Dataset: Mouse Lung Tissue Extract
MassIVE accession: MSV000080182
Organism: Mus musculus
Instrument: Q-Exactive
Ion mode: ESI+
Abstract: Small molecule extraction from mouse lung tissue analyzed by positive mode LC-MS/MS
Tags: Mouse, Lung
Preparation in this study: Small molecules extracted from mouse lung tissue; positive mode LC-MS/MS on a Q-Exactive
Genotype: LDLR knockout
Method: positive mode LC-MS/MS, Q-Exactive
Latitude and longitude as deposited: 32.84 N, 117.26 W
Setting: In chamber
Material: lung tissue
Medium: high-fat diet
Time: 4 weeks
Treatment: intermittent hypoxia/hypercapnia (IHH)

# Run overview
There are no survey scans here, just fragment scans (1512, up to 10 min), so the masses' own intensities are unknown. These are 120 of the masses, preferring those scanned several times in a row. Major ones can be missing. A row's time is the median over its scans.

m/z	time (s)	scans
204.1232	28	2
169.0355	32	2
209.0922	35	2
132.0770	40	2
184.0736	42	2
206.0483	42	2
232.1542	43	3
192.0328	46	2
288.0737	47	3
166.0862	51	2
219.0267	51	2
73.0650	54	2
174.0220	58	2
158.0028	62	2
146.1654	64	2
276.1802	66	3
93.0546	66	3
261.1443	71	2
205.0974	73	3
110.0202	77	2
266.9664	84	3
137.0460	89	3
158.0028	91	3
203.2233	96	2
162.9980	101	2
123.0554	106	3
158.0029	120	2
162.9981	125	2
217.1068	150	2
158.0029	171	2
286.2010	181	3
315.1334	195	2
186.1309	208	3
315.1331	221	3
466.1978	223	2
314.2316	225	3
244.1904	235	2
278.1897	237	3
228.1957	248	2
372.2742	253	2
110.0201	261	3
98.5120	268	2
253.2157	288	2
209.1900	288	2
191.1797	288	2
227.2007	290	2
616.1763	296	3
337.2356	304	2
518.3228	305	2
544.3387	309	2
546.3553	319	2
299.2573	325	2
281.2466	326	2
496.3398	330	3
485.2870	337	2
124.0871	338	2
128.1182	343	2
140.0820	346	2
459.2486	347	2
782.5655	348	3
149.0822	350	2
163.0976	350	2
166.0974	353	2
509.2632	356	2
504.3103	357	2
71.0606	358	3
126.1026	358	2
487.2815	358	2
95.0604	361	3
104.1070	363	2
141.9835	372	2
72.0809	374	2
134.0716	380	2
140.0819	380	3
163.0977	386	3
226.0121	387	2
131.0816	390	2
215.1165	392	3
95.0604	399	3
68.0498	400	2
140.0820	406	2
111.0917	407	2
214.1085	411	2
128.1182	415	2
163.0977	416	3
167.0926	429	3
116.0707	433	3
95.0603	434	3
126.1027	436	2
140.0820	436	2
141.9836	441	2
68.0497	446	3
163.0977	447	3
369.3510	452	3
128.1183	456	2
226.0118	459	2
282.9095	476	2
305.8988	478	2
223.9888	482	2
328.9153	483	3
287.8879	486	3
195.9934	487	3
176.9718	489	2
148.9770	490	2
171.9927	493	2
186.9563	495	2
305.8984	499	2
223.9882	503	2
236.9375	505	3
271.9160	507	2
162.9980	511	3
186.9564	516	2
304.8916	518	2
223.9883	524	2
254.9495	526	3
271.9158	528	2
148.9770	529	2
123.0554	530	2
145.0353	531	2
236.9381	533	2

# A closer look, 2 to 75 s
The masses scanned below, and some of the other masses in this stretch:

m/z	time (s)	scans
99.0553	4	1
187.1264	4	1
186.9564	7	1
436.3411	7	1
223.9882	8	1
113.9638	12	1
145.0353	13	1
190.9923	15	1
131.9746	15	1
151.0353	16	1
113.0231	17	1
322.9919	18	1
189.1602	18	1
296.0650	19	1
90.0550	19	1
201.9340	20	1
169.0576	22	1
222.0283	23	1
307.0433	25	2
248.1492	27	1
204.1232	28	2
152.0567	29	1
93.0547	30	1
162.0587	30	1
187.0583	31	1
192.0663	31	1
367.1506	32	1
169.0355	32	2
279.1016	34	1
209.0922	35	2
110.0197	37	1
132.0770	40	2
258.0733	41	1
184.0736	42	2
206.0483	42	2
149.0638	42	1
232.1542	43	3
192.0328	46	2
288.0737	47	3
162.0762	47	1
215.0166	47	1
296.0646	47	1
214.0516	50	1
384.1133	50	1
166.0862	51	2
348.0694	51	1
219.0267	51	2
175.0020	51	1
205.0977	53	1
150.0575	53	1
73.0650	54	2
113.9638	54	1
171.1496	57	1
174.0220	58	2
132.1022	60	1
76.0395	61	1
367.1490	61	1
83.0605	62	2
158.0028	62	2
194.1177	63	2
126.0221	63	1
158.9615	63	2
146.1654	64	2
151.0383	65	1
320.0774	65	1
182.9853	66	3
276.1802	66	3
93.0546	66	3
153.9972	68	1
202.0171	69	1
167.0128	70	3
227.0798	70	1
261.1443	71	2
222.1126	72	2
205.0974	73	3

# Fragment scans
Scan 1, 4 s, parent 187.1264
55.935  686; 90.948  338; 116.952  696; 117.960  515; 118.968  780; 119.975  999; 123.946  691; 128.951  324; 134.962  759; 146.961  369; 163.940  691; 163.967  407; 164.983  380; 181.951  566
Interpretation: Reads as inorganic or metal-containing ion.

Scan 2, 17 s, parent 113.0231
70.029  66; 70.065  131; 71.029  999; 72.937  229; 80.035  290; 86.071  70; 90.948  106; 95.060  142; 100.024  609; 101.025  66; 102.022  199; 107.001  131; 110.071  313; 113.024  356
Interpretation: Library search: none. No confident formula.

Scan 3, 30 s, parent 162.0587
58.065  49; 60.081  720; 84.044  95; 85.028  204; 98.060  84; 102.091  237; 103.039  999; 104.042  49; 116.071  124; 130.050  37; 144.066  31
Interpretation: Ion formula probably C6H12NO2S+. This spectrum alone may not be enough to confirm it.
Peaks: m/z 116.071 C5H10NO2+ (CH2S lost); m/z 102.091 C5H12NO+ (COS lost); m/z 98.060 C5H8NO+ (CH4OS lost); m/z 85.028 C4H5O2+ (C2H7NS lost); m/z 84.044 C4H6NO+ (C2H6OS lost); m/z 60.081 C3H10N+; m/z 58.065 C3H8N+
Chance of each structure for C6H11NO2S [M+H]+: CC1(C)NC(C(=O)O)CS1, p=0.07; 2-ethyl-1,3-thiazolidine-4-carboxylic acid, CCC1NC(C(=O)O)CS1, p=0.07; none of these, p=0.86

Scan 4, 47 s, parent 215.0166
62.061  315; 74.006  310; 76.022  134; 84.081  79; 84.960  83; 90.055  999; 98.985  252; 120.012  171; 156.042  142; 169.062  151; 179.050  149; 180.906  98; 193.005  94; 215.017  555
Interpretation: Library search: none. No confident formula.

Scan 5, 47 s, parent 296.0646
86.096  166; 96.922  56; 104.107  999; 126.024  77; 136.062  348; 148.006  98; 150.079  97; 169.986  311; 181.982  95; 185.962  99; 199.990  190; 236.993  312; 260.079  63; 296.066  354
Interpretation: [M+K]+ of C8H20NO6P, probably Glycero-3-phosphocholine, C[N+](C)(C)CCOP(=O)([O-])OCC(O)CO. Likely class: Glycerophospholipids. A better scan would help confirm this.
Peaks: m/z 296.066 precursor; m/z 236.993 C5H11KO6P+ (C3H9N lost); m/z 104.107 C5H14NO+ choline; m/z 86.096 C5H12N+
Chance of each structure for C8H20NO6P [M+K]+: Glycero-3-phosphocholine, C[N+](C)(C)CCOP(=O)([O-])OCC(O)CO, p=0.82; none of these, p=0.18

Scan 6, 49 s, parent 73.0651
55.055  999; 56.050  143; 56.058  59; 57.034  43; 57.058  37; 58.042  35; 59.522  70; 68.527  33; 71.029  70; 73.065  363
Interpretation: Likely formula C4H8O ([M+H]+, ion C4H9O+). Likely class: Organooxygen compounds.
Peaks: m/z 73.065 precursor; m/z 57.034 C3H5O+ (CH4 lost); m/z 55.055 C4H7+ (H2O lost)
Chance of each structure for C4H8O [M+H]+: 2-methylpropanal, CC(C)C=O, p=0.39; Butanone, CCC(C)=O, p=0.11; none of these, p=0.50

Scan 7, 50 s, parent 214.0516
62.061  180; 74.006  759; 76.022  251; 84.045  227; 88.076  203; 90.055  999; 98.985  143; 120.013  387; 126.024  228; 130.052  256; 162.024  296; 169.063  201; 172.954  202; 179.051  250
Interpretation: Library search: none. No confident formula. Fragments with one fitting formula: 90.055 C3H8NO2+, 62.061 C2H8NO+.

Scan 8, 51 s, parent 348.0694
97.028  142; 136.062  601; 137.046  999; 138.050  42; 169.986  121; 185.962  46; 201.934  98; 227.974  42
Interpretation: [M+H]+ of C10H14N5O7P, probably adenosine 5'-monophosphate, Nc1ncnc2c1ncn2C1OC(COP(=O)(O)O)C(O)C1O. Likely class: Purine nucleotides.
Peaks: m/z 137.046 C5H5N4O+; m/z 136.062 C5H6N5+ protonated adenine; m/z 97.028 C5H5O2+
Chance of each structure for C10H14N5O7P [M+H]+: adenosine 5'-monophosphate, Nc1ncnc2c1ncn2C1OC(COP(=O)(O)O)C(O)C1O, p=0.73; 2'-Adenylic acid, Nc1ncnc2c1ncn2C1OC(CO)C(O)C1OP(=O)(O)O, p=0.04; 3'-AMP, Nc1ncnc2c1ncn2C1OC(CO)C(OP(=O)(O)O)C1O, p=0.03; none of these, p=0.20

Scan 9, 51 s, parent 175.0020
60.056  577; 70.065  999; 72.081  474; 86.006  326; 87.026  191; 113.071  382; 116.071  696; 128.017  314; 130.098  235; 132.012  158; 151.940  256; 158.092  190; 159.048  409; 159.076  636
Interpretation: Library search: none. No confident formula.

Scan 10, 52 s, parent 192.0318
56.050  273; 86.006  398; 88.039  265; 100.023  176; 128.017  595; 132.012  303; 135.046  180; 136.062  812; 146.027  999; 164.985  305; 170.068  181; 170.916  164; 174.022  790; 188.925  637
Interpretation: Likely formula C6H9NO4S ([M+H]+, ion C6H10NO4S+). Likely class: Carboxylic acids and derivatives.
Peaks: m/z 174.022 C6H8NO3S+ (H2O lost); m/z 146.027 C5H8NO2S+ (CH2O2 lost); m/z 132.012 C4H6NO2S+ (C2H4O2 lost); m/z 128.017 C5H6NOS+ (CH2O2 + H2O lost); m/z 100.023 C4H6NS+ (C2H4O4 lost); m/z 88.039 C3H6NO2+; m/z 86.006 C3H4NS+; m/z 56.050 C3H6N+
Chance of each structure for C6H9NO4S [M+H]+: 2-(carboxymethyl)-1,3-thiazolidine-4-carboxylic acid, O=C(O)CC1NC(C(=O)O)CS1, p=0.47; thiomorpholine-3,5-dicarboxylic acid, O=C(O)C1CSCC(C(=O)O)N1, p=0.07; 2-methyl-1,3-thiazolidine-2,4-dicarboxylic acid, CC1(C(=O)O)NC(C(=O)O)CS1, p=0.06; 2-(2-hydroxyacetyl)-1,3-thiazolidine-4-carboxylic acid, O=C(O)C1CSC(C(=O)CO)N1, p=0.05; none of these, p=0.35

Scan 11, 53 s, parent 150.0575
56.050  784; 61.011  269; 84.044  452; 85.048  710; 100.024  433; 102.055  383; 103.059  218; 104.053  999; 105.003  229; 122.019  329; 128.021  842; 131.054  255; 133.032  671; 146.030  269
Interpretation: [M+H]+ of C5H11NO2S, probably Methionine, CSCCC(N)C(=O)O. Some main peaks are unassigned, so the spectrum may be mixed.

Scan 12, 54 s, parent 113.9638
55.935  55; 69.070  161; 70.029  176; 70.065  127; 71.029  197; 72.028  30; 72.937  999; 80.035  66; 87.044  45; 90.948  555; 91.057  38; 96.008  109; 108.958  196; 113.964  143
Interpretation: Probably not a sample metabolite as such: iron adduct ion, FeC2H4NO+.

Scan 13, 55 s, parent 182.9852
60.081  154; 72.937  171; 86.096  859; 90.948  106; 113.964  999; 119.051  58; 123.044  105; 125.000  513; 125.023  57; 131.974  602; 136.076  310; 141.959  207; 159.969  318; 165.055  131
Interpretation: Probably not a sample metabolite as such: iron adduct ion, FeC5H7N2O2+.

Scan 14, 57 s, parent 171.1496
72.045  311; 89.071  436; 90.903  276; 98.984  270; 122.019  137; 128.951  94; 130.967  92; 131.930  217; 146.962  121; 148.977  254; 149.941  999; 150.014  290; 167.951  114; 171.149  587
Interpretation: Ion formula probably C9H19N2O+. Some main peaks are unassigned, so the spectrum may be mixed.

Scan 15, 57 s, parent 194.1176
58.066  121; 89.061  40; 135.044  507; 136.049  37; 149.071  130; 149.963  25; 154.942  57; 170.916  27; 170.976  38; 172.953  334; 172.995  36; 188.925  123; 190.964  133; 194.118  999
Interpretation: The ion is C11H16NO2+.

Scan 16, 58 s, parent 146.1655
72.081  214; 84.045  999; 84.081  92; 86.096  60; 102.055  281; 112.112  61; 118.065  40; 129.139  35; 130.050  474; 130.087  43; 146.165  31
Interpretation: The ion is C7H20N3+. Some main peaks are unassigned, so the spectrum may be mixed.

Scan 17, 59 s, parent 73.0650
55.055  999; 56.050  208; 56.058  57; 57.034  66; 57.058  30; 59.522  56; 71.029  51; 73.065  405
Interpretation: Likely formula C4H8O ([M+H]+, ion C4H9O+). Likely class: Organooxygen compounds.
Peaks: m/z 73.065 precursor; m/z 57.034 C3H5O+ (CH4 lost); m/z 55.055 C4H7+ (H2O lost)
Chance of each structure for C4H8O [M+H]+: 2-methylpropanal, CC(C)C=O, p=0.39; Butanone, CCC(C)=O, p=0.11; none of these, p=0.50

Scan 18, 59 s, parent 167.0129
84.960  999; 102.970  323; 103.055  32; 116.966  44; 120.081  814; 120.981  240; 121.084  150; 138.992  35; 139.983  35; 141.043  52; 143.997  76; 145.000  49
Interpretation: Probably not a sample metabolite as such: calcium adduct ion, CaC5H7N2O2+.

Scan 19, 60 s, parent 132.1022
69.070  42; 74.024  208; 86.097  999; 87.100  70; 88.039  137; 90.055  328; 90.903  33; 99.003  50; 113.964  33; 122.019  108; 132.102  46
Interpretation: [M+H]+ of C6H13NO2; a weak lead is Leucine, CC(C)CC(N)C(=O)O or something close to it. Likely class: Carboxylic acids and derivatives.
Peaks: m/z 132.102 precursor; m/z 90.055 C3H8NO2+ (C3H6 lost); m/z 88.039 C3H6NO2+ (C3H8 lost); m/z 86.097 C5H12N+ (CH2O2 lost); m/z 74.024 C2H4NO2+ (C4H10 lost); m/z 69.070 C5H9+ (CH5NO2 lost)

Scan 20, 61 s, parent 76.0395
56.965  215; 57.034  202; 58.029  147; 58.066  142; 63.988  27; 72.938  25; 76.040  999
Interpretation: The ion is C2H6NO2+.

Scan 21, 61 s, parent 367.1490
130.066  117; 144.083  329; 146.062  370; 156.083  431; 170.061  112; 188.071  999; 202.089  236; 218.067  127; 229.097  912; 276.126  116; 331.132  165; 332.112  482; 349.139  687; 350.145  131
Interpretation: [M+H]+ of C17H22N2O7; probably 1-beta-D-Glucopyranosyl-L-tryptophan, NC(Cc1cn(C2OC(CO)C(O)C(O)C2O)c2ccccc12)C(=O)O or a near isomer.
Peaks: m/z 349.139 C17H21N2O6+ (H2O lost); m/z 332.112 C17H18NO6+ (H2O + NH3 lost); m/z 229.097 C13H13N2O2+; m/z 218.067 C8H12NO6+; m/z 188.071 C11H10NO2+; m/z 170.061 C11H8NO+; m/z 130.066 C9H8N+

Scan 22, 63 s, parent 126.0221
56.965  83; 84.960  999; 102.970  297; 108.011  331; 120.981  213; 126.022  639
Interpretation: Taurine, NCCS(=O)(=O)O; C2H7NO3S, [M+H]+. No standard was run. Some main peaks are unassigned, so the spectrum may be mixed.

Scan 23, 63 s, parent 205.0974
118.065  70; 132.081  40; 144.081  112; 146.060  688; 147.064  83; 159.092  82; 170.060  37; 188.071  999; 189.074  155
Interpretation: Neutral formula C11H12N2O2 ([M+H]+); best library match Tryptophan, SMILES NC(Cc1c[nH]c2ccccc12)C(=O)O. Ambiguous: O=C(O)CNCc1c[nH]c2ccccc12 fits too. Compound class: Organoheterocyclic compounds / Indoles and derivatives.
Peaks: m/z 188.071 C11H10NO2+ (NH3 lost); m/z 170.060 C11H8NO+ (H2O + NH3 lost); m/z 159.092 C10H11N2+ (CH2O2 lost); m/z 146.060 C9H8NO+ (C2H5NO lost); m/z 144.081 C10H10N+ (CH3NO2 lost); m/z 132.081 C9H10N+ (C2H3NO2 lost); m/z 118.065 C8H8N+ (C3H5NO2 lost)

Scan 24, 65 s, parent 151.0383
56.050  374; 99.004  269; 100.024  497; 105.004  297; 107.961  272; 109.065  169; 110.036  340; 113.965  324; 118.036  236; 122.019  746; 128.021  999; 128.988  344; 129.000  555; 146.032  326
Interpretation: Ion formula probably C8H7O3+. A better scan would help confirm this. Some main peaks are unassigned, so the spectrum may be mixed.

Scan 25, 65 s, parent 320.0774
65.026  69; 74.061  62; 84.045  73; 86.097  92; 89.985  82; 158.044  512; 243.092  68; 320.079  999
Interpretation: [M+Na]+ of C11H15N5O3S; probably 5'-methylthioadenosine, CSCC1OC(n2cnc3c(N)ncnc32)C(O)C1O or a near isomer.
Peaks: m/z 320.079 precursor; m/z 243.092 C9H15N4O2S+ (C2NNaO lost); m/z 158.044 C5H5N5Na+; m/z 86.097 C5H12N+; m/z 84.045 C4H6NO+; m/z 74.061 C3H8NO+; m/z 65.026 C4H3N+•
Chance of each structure for C11H15N5O3S [M+Na]+: 5'-methylthioadenosine, CSCC1OC(n2cnc3c(N)ncnc32)C(O)C1O, p=0.20; CSC1C(O)C(CO)OC1n1cnc2c(N)ncnc21, p=0.04; none of these, p=0.76

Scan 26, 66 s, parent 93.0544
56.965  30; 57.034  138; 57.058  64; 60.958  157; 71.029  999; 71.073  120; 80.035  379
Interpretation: The ion is C3H9O3+. Some main peaks are unassigned, so the spectrum may be mixed.

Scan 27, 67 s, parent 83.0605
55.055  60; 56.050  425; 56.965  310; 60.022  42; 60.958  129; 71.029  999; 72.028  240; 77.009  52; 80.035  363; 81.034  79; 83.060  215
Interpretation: Ion formula probably C4H7N2+. This spectrum alone may not be enough to confirm it. Some main peaks are unassigned, so the spectrum may be mixed.

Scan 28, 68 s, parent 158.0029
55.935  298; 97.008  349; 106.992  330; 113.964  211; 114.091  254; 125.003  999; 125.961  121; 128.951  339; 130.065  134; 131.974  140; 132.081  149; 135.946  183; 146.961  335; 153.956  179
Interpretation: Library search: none. No confident formula.

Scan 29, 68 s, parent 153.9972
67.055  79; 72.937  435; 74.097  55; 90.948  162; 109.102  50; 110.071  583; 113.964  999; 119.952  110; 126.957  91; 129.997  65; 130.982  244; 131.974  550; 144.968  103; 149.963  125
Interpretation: Reads as inorganic or metal-containing ion.

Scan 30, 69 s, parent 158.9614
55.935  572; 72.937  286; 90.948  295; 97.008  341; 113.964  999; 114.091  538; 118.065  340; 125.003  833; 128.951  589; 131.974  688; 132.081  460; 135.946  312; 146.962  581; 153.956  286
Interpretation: Reads as salt cluster ion.

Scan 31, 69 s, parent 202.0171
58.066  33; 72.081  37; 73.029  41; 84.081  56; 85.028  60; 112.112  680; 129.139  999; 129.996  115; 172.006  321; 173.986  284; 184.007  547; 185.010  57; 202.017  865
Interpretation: Ion formula probably C7H8NO4S+.

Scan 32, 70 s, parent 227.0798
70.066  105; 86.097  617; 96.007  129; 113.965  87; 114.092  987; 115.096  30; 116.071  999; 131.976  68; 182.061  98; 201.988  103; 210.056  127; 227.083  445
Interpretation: Elutes with scan 23, and together they fit one molecule, C11H12N2O2, as [M+H]+ there and [M+Na]+ here. The ion is then C11H12N2NaO2+.

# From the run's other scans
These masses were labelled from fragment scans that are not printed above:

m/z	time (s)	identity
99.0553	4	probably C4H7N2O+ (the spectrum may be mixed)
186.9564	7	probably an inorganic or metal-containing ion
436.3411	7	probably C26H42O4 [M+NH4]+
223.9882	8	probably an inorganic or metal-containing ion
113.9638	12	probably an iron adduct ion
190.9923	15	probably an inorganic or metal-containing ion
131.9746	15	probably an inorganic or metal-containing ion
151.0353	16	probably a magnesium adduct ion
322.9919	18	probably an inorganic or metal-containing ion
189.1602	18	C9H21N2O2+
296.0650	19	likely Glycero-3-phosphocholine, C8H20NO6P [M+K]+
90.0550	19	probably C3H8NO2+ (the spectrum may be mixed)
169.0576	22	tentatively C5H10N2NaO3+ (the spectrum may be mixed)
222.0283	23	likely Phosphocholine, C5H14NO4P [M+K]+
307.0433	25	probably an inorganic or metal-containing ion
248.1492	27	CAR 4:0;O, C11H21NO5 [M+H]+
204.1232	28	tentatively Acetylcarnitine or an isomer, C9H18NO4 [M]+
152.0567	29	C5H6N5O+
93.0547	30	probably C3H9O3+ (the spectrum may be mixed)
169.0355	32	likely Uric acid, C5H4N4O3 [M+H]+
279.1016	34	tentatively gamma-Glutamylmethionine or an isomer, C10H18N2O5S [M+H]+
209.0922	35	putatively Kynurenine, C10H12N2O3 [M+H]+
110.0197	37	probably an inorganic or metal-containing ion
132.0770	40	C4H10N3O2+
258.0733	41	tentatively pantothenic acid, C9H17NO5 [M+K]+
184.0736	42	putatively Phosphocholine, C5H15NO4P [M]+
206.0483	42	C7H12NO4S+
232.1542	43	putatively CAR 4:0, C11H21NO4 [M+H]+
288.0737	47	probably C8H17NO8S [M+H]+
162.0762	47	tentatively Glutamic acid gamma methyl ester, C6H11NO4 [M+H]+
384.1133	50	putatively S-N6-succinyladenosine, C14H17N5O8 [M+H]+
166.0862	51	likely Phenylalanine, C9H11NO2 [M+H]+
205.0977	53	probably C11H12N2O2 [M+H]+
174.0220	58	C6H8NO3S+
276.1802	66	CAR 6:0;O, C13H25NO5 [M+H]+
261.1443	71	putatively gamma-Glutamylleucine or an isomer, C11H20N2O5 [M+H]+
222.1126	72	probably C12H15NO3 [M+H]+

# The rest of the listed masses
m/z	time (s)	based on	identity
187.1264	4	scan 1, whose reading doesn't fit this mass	no label
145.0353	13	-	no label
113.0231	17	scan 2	no label
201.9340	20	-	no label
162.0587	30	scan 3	tentatively C6H12NO2S+
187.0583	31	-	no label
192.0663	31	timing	probably [M+H-NH3]+ of the molecule that gives 209.0922 (putatively Kynurenine)
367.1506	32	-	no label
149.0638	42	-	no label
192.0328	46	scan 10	probably C6H9NO4S [M+H]+
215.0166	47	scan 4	no label
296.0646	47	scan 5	likely Glycero-3-phosphocholine, C8H20NO6P [M+K]+
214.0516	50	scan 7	no label
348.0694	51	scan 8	likely adenosine 5'-monophosphate, C10H14N5O7P [M+H]+
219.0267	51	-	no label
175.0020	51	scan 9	no label
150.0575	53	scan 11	likely Methionine, C5H11NO2S [M+H]+ (the spectrum may be mixed)
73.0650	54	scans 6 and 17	probably C4H8O [M+H]+
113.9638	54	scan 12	probably an iron adduct ion
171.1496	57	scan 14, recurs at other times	tentatively C9H19N2O+ (the spectrum may be mixed) (perhaps background, or a peak's tail)
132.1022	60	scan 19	tentatively Leucine or an isomer, C6H13NO2 [M+H]+
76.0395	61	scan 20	probably C2H6NO2+
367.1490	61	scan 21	likely 1-beta-D-Glucopyranosyl-L-tryptophan or an isomer, C17H22N2O7 [M+H]+
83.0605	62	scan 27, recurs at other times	tentatively C4H7N2+ (the spectrum may be mixed) (perhaps background, or a peak's tail)
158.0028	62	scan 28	no label
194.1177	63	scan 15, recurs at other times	probably C11H16NO2+ (perhaps background, or a peak's tail)
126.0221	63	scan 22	likely Taurine, C2H7NO3S [M+H]+ (the spectrum may be mixed)
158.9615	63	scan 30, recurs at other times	probably a salt cluster ion (perhaps background, or a peak's tail)
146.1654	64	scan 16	probably C7H20N3+ (the spectrum may be mixed)
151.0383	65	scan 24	tentatively C8H7O3+ (the spectrum may be mixed)
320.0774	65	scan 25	likely 5'-methylthioadenosine or an isomer, C11H15N5O3S [M+Na]+
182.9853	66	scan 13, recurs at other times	probably an iron adduct ion (perhaps background, or a peak's tail)
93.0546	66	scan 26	probably C3H9O3+ (the spectrum may be mixed)
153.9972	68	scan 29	probably an inorganic or metal-containing ion
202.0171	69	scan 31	tentatively C7H8NO4S+
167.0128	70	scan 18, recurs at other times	probably a calcium adduct ion (perhaps background, or a peak's tail)
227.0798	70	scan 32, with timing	probably [M+Na]+ of the molecule that gives 205.0974 (putatively Tryptophan or an isomer)
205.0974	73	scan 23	putatively Tryptophan or an isomer, C11H12N2O2 [M+H]+

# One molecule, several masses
- At 35 s, 2 masses probably come from one molecule, putatively Kynurenine (C10H12N2O3): 209.0922 [M+H]+ and 192.0663 [M+H-NH3]+.
- At 73 s, 2 masses probably come from one molecule, putatively Tryptophan or an isomer (C11H12N2O2): 205.0974 [M+H]+ and 227.0798 [M+Na]+.